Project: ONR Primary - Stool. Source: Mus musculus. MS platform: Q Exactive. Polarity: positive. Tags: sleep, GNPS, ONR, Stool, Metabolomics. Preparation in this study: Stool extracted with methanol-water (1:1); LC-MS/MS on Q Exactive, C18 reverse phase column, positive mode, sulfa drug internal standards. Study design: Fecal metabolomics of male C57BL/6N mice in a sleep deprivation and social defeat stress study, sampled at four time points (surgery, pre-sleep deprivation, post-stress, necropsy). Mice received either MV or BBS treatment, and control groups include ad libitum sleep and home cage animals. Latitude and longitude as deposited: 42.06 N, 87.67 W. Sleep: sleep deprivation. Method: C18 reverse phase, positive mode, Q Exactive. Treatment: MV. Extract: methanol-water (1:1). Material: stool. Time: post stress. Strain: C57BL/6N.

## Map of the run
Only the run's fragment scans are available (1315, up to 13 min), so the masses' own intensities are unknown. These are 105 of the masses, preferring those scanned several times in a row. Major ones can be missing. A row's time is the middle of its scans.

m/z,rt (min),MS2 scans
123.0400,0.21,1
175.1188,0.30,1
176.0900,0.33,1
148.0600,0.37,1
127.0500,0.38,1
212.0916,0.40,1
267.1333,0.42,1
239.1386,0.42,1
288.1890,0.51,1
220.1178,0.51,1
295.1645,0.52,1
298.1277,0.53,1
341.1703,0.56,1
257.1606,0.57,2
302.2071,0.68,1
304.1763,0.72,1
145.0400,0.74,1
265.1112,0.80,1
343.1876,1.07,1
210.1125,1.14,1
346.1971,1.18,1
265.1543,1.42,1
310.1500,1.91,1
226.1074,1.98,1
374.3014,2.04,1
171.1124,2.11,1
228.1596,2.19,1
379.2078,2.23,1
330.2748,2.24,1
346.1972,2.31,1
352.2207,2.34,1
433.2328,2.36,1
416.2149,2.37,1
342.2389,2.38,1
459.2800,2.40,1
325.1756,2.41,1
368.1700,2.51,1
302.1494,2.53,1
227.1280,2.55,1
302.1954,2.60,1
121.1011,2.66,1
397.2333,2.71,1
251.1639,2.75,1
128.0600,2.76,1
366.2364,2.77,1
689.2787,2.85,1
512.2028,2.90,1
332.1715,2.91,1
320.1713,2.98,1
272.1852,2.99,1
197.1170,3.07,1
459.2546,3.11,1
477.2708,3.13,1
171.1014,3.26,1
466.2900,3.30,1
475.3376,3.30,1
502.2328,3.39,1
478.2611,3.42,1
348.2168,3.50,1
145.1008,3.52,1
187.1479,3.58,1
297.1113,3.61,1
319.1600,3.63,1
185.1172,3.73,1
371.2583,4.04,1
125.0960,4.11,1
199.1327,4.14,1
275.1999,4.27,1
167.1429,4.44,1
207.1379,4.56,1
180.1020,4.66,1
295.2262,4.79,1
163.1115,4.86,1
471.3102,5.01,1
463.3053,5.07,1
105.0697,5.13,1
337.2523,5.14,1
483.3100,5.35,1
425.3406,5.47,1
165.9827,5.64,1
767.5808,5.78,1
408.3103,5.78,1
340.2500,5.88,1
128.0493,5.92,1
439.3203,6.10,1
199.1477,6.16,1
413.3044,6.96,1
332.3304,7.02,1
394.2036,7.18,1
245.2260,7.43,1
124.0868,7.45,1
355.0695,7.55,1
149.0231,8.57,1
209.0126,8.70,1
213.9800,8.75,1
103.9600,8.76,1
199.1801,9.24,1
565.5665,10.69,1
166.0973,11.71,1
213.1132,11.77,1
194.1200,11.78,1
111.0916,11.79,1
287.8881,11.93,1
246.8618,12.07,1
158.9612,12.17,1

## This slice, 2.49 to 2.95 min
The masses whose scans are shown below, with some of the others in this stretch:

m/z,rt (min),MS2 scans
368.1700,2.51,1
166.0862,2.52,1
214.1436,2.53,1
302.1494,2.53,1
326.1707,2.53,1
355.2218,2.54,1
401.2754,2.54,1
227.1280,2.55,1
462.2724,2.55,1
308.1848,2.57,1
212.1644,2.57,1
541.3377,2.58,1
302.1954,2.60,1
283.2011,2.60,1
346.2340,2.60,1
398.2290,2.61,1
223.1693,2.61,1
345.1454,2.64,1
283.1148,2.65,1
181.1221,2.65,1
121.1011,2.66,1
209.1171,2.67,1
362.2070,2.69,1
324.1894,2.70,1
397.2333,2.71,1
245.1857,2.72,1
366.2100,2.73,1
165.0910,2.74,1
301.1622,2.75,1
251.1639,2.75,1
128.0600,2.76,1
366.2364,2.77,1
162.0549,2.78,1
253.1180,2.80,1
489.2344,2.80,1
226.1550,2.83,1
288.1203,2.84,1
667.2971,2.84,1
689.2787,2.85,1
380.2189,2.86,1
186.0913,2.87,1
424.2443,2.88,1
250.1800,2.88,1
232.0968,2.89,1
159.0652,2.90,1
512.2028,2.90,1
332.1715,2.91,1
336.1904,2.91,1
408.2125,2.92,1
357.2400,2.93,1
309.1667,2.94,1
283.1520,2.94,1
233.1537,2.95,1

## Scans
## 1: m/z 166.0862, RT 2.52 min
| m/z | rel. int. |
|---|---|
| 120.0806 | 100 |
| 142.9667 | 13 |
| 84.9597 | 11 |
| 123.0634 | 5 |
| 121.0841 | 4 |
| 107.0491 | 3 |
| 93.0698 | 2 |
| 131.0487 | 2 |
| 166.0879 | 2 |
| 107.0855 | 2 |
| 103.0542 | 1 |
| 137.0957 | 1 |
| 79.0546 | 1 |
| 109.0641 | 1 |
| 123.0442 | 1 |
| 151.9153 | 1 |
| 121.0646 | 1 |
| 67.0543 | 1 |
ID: The ion is C9H12NO2+. (p = 1.00). Class: Carboxylic acids and derivatives.
Fragment ions: 120.0806 C8H10N+; 166.0879 C9H12NO2+ (precursor)

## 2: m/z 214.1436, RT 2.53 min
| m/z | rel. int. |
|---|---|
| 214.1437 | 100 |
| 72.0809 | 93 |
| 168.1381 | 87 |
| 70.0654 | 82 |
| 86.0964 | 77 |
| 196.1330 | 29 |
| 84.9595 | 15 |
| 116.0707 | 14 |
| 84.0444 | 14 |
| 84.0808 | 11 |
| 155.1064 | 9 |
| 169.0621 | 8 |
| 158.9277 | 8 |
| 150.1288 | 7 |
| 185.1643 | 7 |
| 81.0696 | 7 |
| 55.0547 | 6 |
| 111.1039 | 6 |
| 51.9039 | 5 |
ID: Ion C11H20NO3+, likely [M+H]+ of C11H19NO3; structure open. (p = 0.82). Class: Carboxylic acids and derivatives.
Fragment ions: 55.0547 C4H7+; 70.0654 C4H8N+; 72.0809 C4H10N+; 81.0696 C6H9+; 84.0444 C4H6NO+; 84.0808 C5H10N+; 86.0964 C5H12N+; 116.0707 C5H10NO2+; 155.1064 C9H15O2+; 168.1381 C10H18NO+; 196.1330 C11H18NO2+; 214.1437 C11H20NO3+ (precursor)

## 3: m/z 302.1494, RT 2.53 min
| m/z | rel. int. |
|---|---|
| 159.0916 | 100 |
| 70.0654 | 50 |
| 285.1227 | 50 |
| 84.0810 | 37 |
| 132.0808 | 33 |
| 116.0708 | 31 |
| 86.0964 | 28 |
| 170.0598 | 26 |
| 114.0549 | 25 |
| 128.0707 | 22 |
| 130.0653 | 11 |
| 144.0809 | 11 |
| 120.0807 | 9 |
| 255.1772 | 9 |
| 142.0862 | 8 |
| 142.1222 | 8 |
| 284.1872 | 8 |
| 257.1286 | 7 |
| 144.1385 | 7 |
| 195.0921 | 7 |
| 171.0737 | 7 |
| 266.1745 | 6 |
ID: [M+H]+ of C16H19N3O3; probably trp-pro, NC(Cc1c[nH]c2ccccc12)C(=O)N1CCCC1C(=O)O or a near isomer. (p = 0.74). Class: Carboxylic acids and derivatives.
Fragment ions: 70.0654 C4H8N+; 84.0810 C5H10N+; 86.0964 C5H12N+; 114.0549 C5H8NO2+; 116.0708 C5H10NO2+; 120.0807 C8H10N+; 128.0707 C6H10NO2+; 130.0653 C9H8N+; 132.0808 C9H10N+; 142.0862 C7H12NO2+; 142.1222 C8H16NO+; 144.0809 C10H10N+; 159.0916 C10H11N2+; 170.0598 C11H8NO+; 195.0921 C13H11N2+; 257.1286 C15H17N2O2+; 285.1227 C16H17N2O3+

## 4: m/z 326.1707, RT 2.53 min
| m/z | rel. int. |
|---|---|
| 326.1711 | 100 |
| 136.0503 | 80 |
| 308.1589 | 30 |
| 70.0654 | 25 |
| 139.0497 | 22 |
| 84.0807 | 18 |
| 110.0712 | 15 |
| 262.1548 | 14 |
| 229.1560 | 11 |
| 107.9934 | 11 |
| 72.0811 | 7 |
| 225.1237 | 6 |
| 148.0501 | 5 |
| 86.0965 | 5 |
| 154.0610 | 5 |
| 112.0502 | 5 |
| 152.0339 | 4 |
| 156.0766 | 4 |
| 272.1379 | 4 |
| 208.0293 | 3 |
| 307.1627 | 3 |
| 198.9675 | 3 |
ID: Ion C15H24N3O5+, likely [M+H]+ of C15H23N3O5; structure open. (p = 0.78).
Chance of each structure for C15H23N3O5 [M+H]+: O=C(O)CCCCCCCC(=O)NC(Cc1cnc[nH]1)C(=O)O (in silico) 0.17; other 0.83
Fragment ions: 70.0654 C4H8N+; 72.0811 C4H10N+; 84.0807 C5H10N+; 86.0965 C5H12N+; 107.9934 CH2NO5+; 110.0712 C5H8N3+; 112.0502 C4H6N3O+; 136.0503 C6H6N3O+; 139.0497 C6H7N2O2+; 148.0501 C7H6N3O+; 152.0339 C7H6NO3+; 154.0610 C6H8N3O2+; 156.0766 C6H10N3O2+; 225.1237 C11H17N2O3+; 262.1548 C14H20N3O2+; 272.1379 C15H18N3O2+; 308.1589 C15H22N3O4+; 326.1711 C15H24N3O5+ (precursor)

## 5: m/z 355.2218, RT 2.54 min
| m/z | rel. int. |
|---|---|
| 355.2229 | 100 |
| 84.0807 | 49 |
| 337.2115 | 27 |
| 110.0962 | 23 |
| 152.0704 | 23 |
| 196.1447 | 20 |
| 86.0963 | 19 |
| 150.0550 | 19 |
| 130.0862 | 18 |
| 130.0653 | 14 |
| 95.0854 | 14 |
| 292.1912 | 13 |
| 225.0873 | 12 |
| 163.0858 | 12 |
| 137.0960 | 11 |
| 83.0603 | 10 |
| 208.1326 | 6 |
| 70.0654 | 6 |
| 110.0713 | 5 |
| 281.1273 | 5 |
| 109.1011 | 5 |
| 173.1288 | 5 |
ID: Tentative composition C18H31N2O5+. (p = 0.88).
Fragment ions: 70.0654 C4H8N+; 83.0603 C4H7N2+; 84.0807 C5H10N+; 86.0963 C5H12N+; 95.0854 C7H11+; 109.1011 C8H13+; 110.0962 C7H12N+; 130.0653 C9H8N+; 130.0862 C6H12NO2+; 137.0960 C9H13O+; 150.0550 C8H8NO2+; 152.0704 C8H10NO2+; 163.0858 C9H11N2O+; 173.1288 C8H17N2O2+; 208.1326 C12H18NO2+; 225.0873 C10H13N2O4+; 292.1912 C17H26NO3+; 337.2115 C18H29N2O4+; 355.2229 C18H31N2O5+ (precursor)

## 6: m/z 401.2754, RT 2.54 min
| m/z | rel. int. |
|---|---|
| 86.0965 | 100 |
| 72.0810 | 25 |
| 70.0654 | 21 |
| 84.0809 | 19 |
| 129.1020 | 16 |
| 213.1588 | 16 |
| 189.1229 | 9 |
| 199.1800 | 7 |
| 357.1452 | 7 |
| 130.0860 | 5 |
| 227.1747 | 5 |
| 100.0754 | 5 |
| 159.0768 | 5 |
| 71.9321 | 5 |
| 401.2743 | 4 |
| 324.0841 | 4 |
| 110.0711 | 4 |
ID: Ion C19H37N4O5+, likely [M+H]+ of C19H36N4O5; structure open. (p = 0.96). Class: Polypeptides.
Fragment ions: 70.0654 C4H8N+; 72.0810 C4H10N+; 84.0809 C5H10N+; 86.0965 C5H12N+; 100.0754 C5H10NO+; 110.0711 C5H8N3+; 129.1020 C6H13N2O+; 130.0860 C6H12NO2+; 159.0768 C6H11N2O3+; 189.1229 C8H17N2O3+; 199.1800 C11H23N2O+; 213.1588 C11H21N2O2+; 227.1747 C12H23N2O2+; 401.2743 C19H37N4O5+ (precursor)

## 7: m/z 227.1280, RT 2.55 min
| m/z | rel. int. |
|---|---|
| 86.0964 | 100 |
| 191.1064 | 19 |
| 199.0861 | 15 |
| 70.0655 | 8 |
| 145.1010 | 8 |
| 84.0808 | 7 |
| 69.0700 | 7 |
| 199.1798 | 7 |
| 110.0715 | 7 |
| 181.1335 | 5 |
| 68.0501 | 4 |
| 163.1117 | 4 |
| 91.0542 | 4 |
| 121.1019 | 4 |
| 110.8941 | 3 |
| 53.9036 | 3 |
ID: Neutral losses: 2 H2O to 191.1064. Fragments with one fitting formula: 86.0964 C5H12N+, 84.0808 C5H10N+, 70.0655 C4H8N+, 69.0700 C5H9+. Commonly read as 86.0964 (leucine or isoleucine immonium), though other structures fit. Candidate ion formulas, none certain: C13H15N4+ 0.16.

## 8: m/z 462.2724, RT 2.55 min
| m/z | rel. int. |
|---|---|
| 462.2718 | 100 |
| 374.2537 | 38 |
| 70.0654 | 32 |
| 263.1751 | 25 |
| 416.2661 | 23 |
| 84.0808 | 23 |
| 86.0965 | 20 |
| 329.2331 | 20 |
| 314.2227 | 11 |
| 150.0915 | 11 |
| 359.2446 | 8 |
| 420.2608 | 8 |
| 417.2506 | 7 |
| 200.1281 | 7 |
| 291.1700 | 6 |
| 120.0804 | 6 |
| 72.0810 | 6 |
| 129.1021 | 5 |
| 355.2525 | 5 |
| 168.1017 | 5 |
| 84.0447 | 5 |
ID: Tentative composition C23H36N5O5+. A better scan would help confirm this. (p = 0.72).
Fragment ions: 70.0654 C4H8N+; 72.0810 C4H10N+; 84.0447 C4H6NO+; 84.0808 C5H10N+; 86.0965 C5H12N+; 120.0804 C8H10N+; 129.1021 C6H13N2O+; 150.0915 C9H12NO+; 168.1017 C9H14NO2+; 200.1281 C10H18NO3+; 263.1751 C15H23N2O2+; 291.1700 C16H23N2O3+; 314.2227 C19H28N3O+; 359.2446 C20H31N4O2+; 374.2537 C20H32N5O2+; 416.2661 C22H34N5O3+; 417.2506 C22H33N4O4+; 420.2608 C21H34N5O4+; 462.2718 C23H36N5O5+ (precursor)

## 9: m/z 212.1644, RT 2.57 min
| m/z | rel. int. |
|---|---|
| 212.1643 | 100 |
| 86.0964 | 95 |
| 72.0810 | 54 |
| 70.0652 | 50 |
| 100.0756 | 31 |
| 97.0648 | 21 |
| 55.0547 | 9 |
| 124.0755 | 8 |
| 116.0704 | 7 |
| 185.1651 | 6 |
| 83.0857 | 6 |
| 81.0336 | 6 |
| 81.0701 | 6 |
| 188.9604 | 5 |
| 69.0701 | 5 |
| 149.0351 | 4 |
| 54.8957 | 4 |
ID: Tentative composition C12H22NO2+. (p = 0.61).
Fragment ions: 55.0547 C4H7+; 69.0701 C5H9+; 70.0652 C4H8N+; 72.0810 C4H10N+; 81.0336 C5H5O+; 81.0701 C6H9+; 83.0857 C6H11+; 86.0964 C5H12N+; 97.0648 C6H9O+; 100.0756 C5H10NO+; 116.0704 C5H10NO2+; 124.0755 C7H10NO+; 212.1643 C12H22NO2+ (precursor)

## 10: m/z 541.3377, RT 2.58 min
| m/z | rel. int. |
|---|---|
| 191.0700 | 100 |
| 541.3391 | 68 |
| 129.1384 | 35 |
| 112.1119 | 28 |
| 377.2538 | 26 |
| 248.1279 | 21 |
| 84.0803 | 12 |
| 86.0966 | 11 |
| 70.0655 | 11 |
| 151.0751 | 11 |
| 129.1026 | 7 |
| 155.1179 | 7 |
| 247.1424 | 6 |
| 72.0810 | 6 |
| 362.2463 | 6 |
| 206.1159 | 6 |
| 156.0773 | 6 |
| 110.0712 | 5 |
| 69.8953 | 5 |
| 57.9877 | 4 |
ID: Ion C30H45N4O5+, likely [M+H]+ of C30H44N4O5; structure open. (p = 0.88).
Fragment ions: 70.0655 C4H8N+; 72.0810 C4H10N+; 84.0803 C5H10N+; 86.0966 C5H12N+; 110.0712 C5H8N3+; 112.1119 C7H14N+; 129.1026 C6H13N2O+; 129.1384 C7H17N2+; 151.0751 C9H11O2+; 155.1179 C8H15N2O+; 156.0773 C6H10N3O2+; 191.0700 C11H11O3+; 248.1279 C14H18NO3+; 377.2538 C20H33N4O3+; 541.3391 C30H45N4O5+ (precursor)

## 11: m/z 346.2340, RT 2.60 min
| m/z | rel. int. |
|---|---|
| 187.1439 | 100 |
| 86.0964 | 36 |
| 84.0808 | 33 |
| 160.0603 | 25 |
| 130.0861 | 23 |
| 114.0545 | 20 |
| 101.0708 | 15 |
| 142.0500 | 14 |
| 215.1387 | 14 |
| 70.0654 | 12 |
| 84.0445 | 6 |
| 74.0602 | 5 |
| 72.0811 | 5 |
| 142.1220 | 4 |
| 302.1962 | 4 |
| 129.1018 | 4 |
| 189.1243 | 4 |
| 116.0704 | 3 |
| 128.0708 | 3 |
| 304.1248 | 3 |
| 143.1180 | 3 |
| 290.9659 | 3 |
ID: Ion C16H32N3O5+, likely [M+H]+ of C16H31N3O5; structure open. (p = 0.97). Class: Polypeptides.
Fragment ions: 70.0654 C4H8N+; 72.0811 C4H10N+; 74.0602 C3H8NO+; 84.0445 C4H6NO+; 84.0808 C5H10N+; 86.0964 C5H12N+; 101.0708 C4H9N2O+; 114.0545 C5H8NO2+; 130.0861 C6H12NO2+; 142.0500 C6H8NO3+; 142.1220 C8H16NO+; 160.0603 C6H10NO4+; 187.1439 C9H19N2O2+; 215.1387 C10H19N2O3+

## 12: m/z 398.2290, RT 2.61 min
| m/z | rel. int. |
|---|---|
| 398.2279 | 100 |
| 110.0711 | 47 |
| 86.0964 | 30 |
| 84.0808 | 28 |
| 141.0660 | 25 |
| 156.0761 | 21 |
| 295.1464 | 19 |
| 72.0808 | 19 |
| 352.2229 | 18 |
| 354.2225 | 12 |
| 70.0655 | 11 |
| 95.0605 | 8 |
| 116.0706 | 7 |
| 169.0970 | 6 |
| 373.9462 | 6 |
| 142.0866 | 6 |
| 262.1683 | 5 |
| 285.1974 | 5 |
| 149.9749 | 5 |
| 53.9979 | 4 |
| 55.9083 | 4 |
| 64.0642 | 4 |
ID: Tentative composition C19H32N3O6+. (p = 0.69).
Fragment ions: 53.9979 C2NO+; 70.0655 C4H8N+; 72.0808 C4H10N+; 84.0808 C5H10N+; 86.0964 C5H12N+; 95.0605 C5H7N2+; 110.0711 C5H8N3+; 116.0706 C5H10NO2+; 141.0660 C6H9N2O2+; 142.0866 C7H12NO2+; 156.0761 C6H10N3O2+; 169.0970 C8H13N2O2+; 262.1683 C15H22N2O2+•; 352.2229 C18H30N3O4+; 398.2279 C19H32N3O6+ (precursor)

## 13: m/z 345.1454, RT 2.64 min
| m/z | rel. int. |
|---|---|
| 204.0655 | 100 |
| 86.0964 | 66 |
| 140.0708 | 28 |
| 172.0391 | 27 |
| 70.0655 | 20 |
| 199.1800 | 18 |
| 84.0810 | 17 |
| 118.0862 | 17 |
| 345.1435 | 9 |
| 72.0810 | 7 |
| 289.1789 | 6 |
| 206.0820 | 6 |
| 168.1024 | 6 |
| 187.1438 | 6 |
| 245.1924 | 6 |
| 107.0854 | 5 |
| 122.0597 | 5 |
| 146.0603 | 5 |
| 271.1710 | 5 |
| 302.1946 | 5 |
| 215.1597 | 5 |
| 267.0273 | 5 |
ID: Fragments with one fitting formula: 168.1024 C9H14NO2+, 140.0708 C7H10NO2+, 118.0862 C5H12NO2+, 107.0854 C8H11+, 86.0964 C5H12N+, 84.0810 C5H10N+, 72.0810 C4H10N+, 70.0655 C4H8N+. Commonly read as 86.0964 (leucine or isoleucine immonium), 84.0810 (lysine or pipecolate immonium), 70.0655 (proline immonium), though other structures fit. Candidate ion formulas, none certain: C18H21N2O5+ 0.10.

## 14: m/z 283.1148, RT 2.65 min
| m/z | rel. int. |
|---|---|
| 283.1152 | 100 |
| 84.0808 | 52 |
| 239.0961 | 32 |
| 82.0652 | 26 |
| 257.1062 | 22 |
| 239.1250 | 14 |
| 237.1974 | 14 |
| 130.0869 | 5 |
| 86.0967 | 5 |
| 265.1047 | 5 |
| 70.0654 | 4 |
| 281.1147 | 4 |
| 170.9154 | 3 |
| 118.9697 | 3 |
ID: Neutral losses: CO2 to 239.1250. Fragments with one fitting formula: 84.0808 C5H10N+, 82.0652 C5H8N+, 70.0654 C4H8N+. Commonly read as 84.0808 (lysine or pipecolate immonium), though other structures fit.

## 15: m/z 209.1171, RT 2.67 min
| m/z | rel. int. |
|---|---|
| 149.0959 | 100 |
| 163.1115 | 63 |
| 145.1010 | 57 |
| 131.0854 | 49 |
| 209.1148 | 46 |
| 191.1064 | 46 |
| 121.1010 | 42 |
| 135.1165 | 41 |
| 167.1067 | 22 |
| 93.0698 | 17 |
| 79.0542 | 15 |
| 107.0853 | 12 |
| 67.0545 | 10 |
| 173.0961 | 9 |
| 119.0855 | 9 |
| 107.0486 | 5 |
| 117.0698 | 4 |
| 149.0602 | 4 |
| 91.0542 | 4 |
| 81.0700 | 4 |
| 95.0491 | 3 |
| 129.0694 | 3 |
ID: [M+H-H2O]+ of C12H18O4; a weak lead is 12-hydroxyjasmonic acid, O=C(O)CC1CCC(=O)C1CC=CCCO or something close to it. (p = 0.63).
Chance of each structure for C12H18O4 [M+H-H2O]+: 12-hydroxyjasmonic acid, O=C(O)CC1CCC(=O)C1CC=CCCO 0.22; 4'-hydroxyjasmonic acid, CC(O)C=CCC1C(=O)CCC1CC(=O)O 0.06; other 0.72
Fragment ions: 67.0545 C5H7+; 79.0542 C6H7+; 93.0698 C7H9+; 107.0486 C7H7O+; 107.0853 C8H11+; 117.0698 C9H9+; 119.0855 C9H11+; 121.1010 C9H13+; 131.0854 C10H11+; 135.1165 C10H15+; 145.1010 C11H13+; 149.0602 C9H9O2+; 149.0959 C10H13O+; 163.1115 C11H15O+; 167.1067 C10H15O2+; 173.0961 C12H13O+; 191.1064 C12H15O2+; 209.1148 C12H17O3+ (precursor)

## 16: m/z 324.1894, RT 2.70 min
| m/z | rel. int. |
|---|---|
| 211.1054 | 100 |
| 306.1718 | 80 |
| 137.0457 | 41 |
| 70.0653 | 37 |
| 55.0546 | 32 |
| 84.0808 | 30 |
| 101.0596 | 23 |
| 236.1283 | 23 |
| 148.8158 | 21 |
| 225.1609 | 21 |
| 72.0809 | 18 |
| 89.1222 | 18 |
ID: Fragments with one fitting formula: 101.0596 C5H9O2+, 84.0808 C5H10N+, 72.0809 C4H10N+, 70.0653 C4H8N+, 55.0546 C4H7+. Commonly read as 84.0808 (lysine or pipecolate immonium), 70.0653 (proline immonium), though other structures fit.

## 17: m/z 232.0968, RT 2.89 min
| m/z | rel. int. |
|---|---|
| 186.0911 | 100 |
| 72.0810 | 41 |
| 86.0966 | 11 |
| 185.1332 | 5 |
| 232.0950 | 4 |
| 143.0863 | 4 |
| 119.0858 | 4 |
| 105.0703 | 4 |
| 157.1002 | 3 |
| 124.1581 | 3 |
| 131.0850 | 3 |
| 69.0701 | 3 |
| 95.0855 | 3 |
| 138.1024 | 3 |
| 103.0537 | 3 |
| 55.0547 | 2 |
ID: The ion is C13H14NO3+. (p = 0.98).
Chance of each structure for C13H13NO3 [M+H]+: O=C(O)C(Cc1ccccc1)N1CC=CC1=O (in silico) 0.14; 2-(furan-2-ylamino)-3-phenylpropanoic acid, O=C(O)C(Cc1ccccc1)Nc1ccco1 0.10; other 0.76
Fragment ions: 119.0858 C9H11+; 143.0863 C11H11+; 186.0911 C12H12NO+; 232.0950 C13H14NO3+ (precursor)

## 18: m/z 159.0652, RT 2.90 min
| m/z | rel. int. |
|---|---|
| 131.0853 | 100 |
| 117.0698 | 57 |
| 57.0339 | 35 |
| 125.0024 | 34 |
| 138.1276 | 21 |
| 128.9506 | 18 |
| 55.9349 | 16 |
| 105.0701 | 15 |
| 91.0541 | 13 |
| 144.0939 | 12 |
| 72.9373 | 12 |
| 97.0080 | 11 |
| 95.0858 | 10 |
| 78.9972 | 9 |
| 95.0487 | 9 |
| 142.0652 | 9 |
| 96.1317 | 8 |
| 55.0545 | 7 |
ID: Tentative composition C7H11O4+. A better scan would help confirm this.

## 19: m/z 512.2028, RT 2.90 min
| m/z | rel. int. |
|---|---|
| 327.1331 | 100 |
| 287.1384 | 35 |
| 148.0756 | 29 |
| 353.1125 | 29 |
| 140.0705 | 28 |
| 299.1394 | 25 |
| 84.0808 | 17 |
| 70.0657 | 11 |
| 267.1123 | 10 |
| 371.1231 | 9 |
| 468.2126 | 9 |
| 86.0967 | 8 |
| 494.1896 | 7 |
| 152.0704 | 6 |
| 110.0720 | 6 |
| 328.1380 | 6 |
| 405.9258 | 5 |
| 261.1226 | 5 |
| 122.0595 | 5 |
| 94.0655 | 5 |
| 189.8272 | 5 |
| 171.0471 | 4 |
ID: Tentative composition C26H30N3O8+. (p = 0.75).
Fragment ions: 70.0657 C4H8N+; 84.0808 C5H10N+; 86.0967 C5H12N+; 94.0655 C6H8N+; 110.0720 C5H8N3+; 122.0595 C7H8NO+; 140.0705 C7H10NO2+; 148.0756 C9H10NO+; 152.0704 C8H10NO2+; 261.1226 C14H17N2O3+; 267.1123 C16H15N2O2+; 287.1384 C16H19N2O3+; 299.1394 C17H19N2O3+; 327.1331 C18H19N2O4+; 353.1125 C19H17N2O5+; 371.1231 C19H19N2O6+; 468.2126 C25H30N3O6+; 494.1896 C26H28N3O7+

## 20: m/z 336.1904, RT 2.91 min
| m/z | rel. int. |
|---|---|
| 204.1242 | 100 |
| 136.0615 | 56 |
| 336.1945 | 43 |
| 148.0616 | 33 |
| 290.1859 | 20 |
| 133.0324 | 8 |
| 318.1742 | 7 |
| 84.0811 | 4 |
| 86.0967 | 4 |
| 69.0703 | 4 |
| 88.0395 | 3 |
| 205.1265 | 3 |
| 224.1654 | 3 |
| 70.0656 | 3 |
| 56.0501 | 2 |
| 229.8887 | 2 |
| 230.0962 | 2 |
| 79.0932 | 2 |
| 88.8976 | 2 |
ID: Neutral losses: CH2O2 to 290.1859. Fragments with one fitting formula: 148.0616 C6H6N5+.

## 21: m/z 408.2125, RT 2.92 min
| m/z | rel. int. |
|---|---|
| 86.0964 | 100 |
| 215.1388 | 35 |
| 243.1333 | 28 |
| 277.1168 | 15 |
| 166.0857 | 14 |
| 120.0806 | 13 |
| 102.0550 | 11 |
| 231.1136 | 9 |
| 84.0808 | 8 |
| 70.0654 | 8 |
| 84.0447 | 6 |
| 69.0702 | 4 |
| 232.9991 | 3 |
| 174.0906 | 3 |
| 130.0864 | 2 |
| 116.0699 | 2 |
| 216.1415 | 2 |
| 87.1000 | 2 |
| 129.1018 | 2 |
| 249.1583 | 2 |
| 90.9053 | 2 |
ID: [M+H]+ of C20H29N3O6; a weak lead is Ile-Glu-Phe, CCC(C)C(N)C(=O)NC(CCC(=O)O)C(=O)NC(Cc1ccccc1)C(=O)O or something close to it. (p = 0.53).
Chance of each structure for C20H29N3O6 [M+H]+: Ile-Glu-Phe, CCC(C)C(N)C(=O)NC(CCC(=O)O)C(=O)NC(Cc1ccccc1)C(=O)O 0.34; Leu-Glu-Phe, CC(C)CC(N)C(=O)NC(CCC(=O)O)C(=O)NC(Cc1ccccc1)C(=O)O 0.09; Glu-Ile-Phe, CCC(C)C(NC(=O)C(N)CCC(=O)O)C(=O)NC(Cc1ccccc1)C(=O)O 0.04; other 0.53
Fragment ions: 69.0702 C5H9+; 70.0654 C4H8N+; 84.0447 C4H6NO+; 84.0808 C5H10N+; 86.0964 C5H12N+; 102.0550 C4H8NO2+; 120.0806 C8H10N+; 166.0857 C9H12NO2+; 215.1388 C10H19N2O3+; 231.1136 C13H15N2O2+; 243.1333 C11H19N2O4+; 277.1168 C14H17N2O4+

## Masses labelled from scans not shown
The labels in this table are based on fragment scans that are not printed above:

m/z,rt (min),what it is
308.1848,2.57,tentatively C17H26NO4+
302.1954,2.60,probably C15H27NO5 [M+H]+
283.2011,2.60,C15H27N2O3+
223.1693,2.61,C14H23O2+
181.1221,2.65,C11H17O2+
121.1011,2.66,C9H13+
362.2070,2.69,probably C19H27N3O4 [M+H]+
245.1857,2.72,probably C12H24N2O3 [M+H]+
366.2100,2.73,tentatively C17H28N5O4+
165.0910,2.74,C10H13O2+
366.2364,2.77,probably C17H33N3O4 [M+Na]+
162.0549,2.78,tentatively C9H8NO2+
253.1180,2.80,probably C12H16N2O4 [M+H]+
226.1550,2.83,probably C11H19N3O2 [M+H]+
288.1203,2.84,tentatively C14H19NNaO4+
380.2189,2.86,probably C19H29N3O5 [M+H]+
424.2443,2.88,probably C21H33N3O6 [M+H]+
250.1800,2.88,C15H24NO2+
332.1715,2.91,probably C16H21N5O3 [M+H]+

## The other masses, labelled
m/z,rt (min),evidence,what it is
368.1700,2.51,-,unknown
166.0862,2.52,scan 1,C9H12NO2+
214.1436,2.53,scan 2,probably C11H19NO3 [M+H]+
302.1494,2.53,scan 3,"likely trp-pro or an isomer, C16H19N3O3 [M+H]+"
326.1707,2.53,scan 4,probably C15H23N3O5 [M+H]+
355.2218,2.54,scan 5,tentatively C18H31N2O5+
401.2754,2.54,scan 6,probably C19H36N4O5 [M+H]+
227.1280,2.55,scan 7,unknown
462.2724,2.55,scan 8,tentatively C23H36N5O5+
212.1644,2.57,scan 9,tentatively C12H22NO2+
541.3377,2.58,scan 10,probably C30H44N4O5 [M+H]+
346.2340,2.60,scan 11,probably C16H31N3O5 [M+H]+
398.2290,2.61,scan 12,tentatively C19H32N3O6+
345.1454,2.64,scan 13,unknown
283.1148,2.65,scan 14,unknown
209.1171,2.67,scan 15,"tentatively 12-hydroxyjasmonic acid or an isomer, C12H18O4 [M+H-H2O]+"
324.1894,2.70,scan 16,unknown
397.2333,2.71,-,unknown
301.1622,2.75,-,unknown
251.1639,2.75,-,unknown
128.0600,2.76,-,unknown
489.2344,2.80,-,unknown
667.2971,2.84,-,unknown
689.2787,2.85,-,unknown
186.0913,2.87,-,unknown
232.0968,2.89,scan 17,C13H14NO3+
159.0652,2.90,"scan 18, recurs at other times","tentatively C7H11O4+ (perhaps background, or a peak's tail)"
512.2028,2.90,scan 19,tentatively C26H30N3O8+
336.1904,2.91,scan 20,unknown
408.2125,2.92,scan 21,"tentatively Ile-Glu-Phe or an isomer, C20H29N3O6 [M+H]+"
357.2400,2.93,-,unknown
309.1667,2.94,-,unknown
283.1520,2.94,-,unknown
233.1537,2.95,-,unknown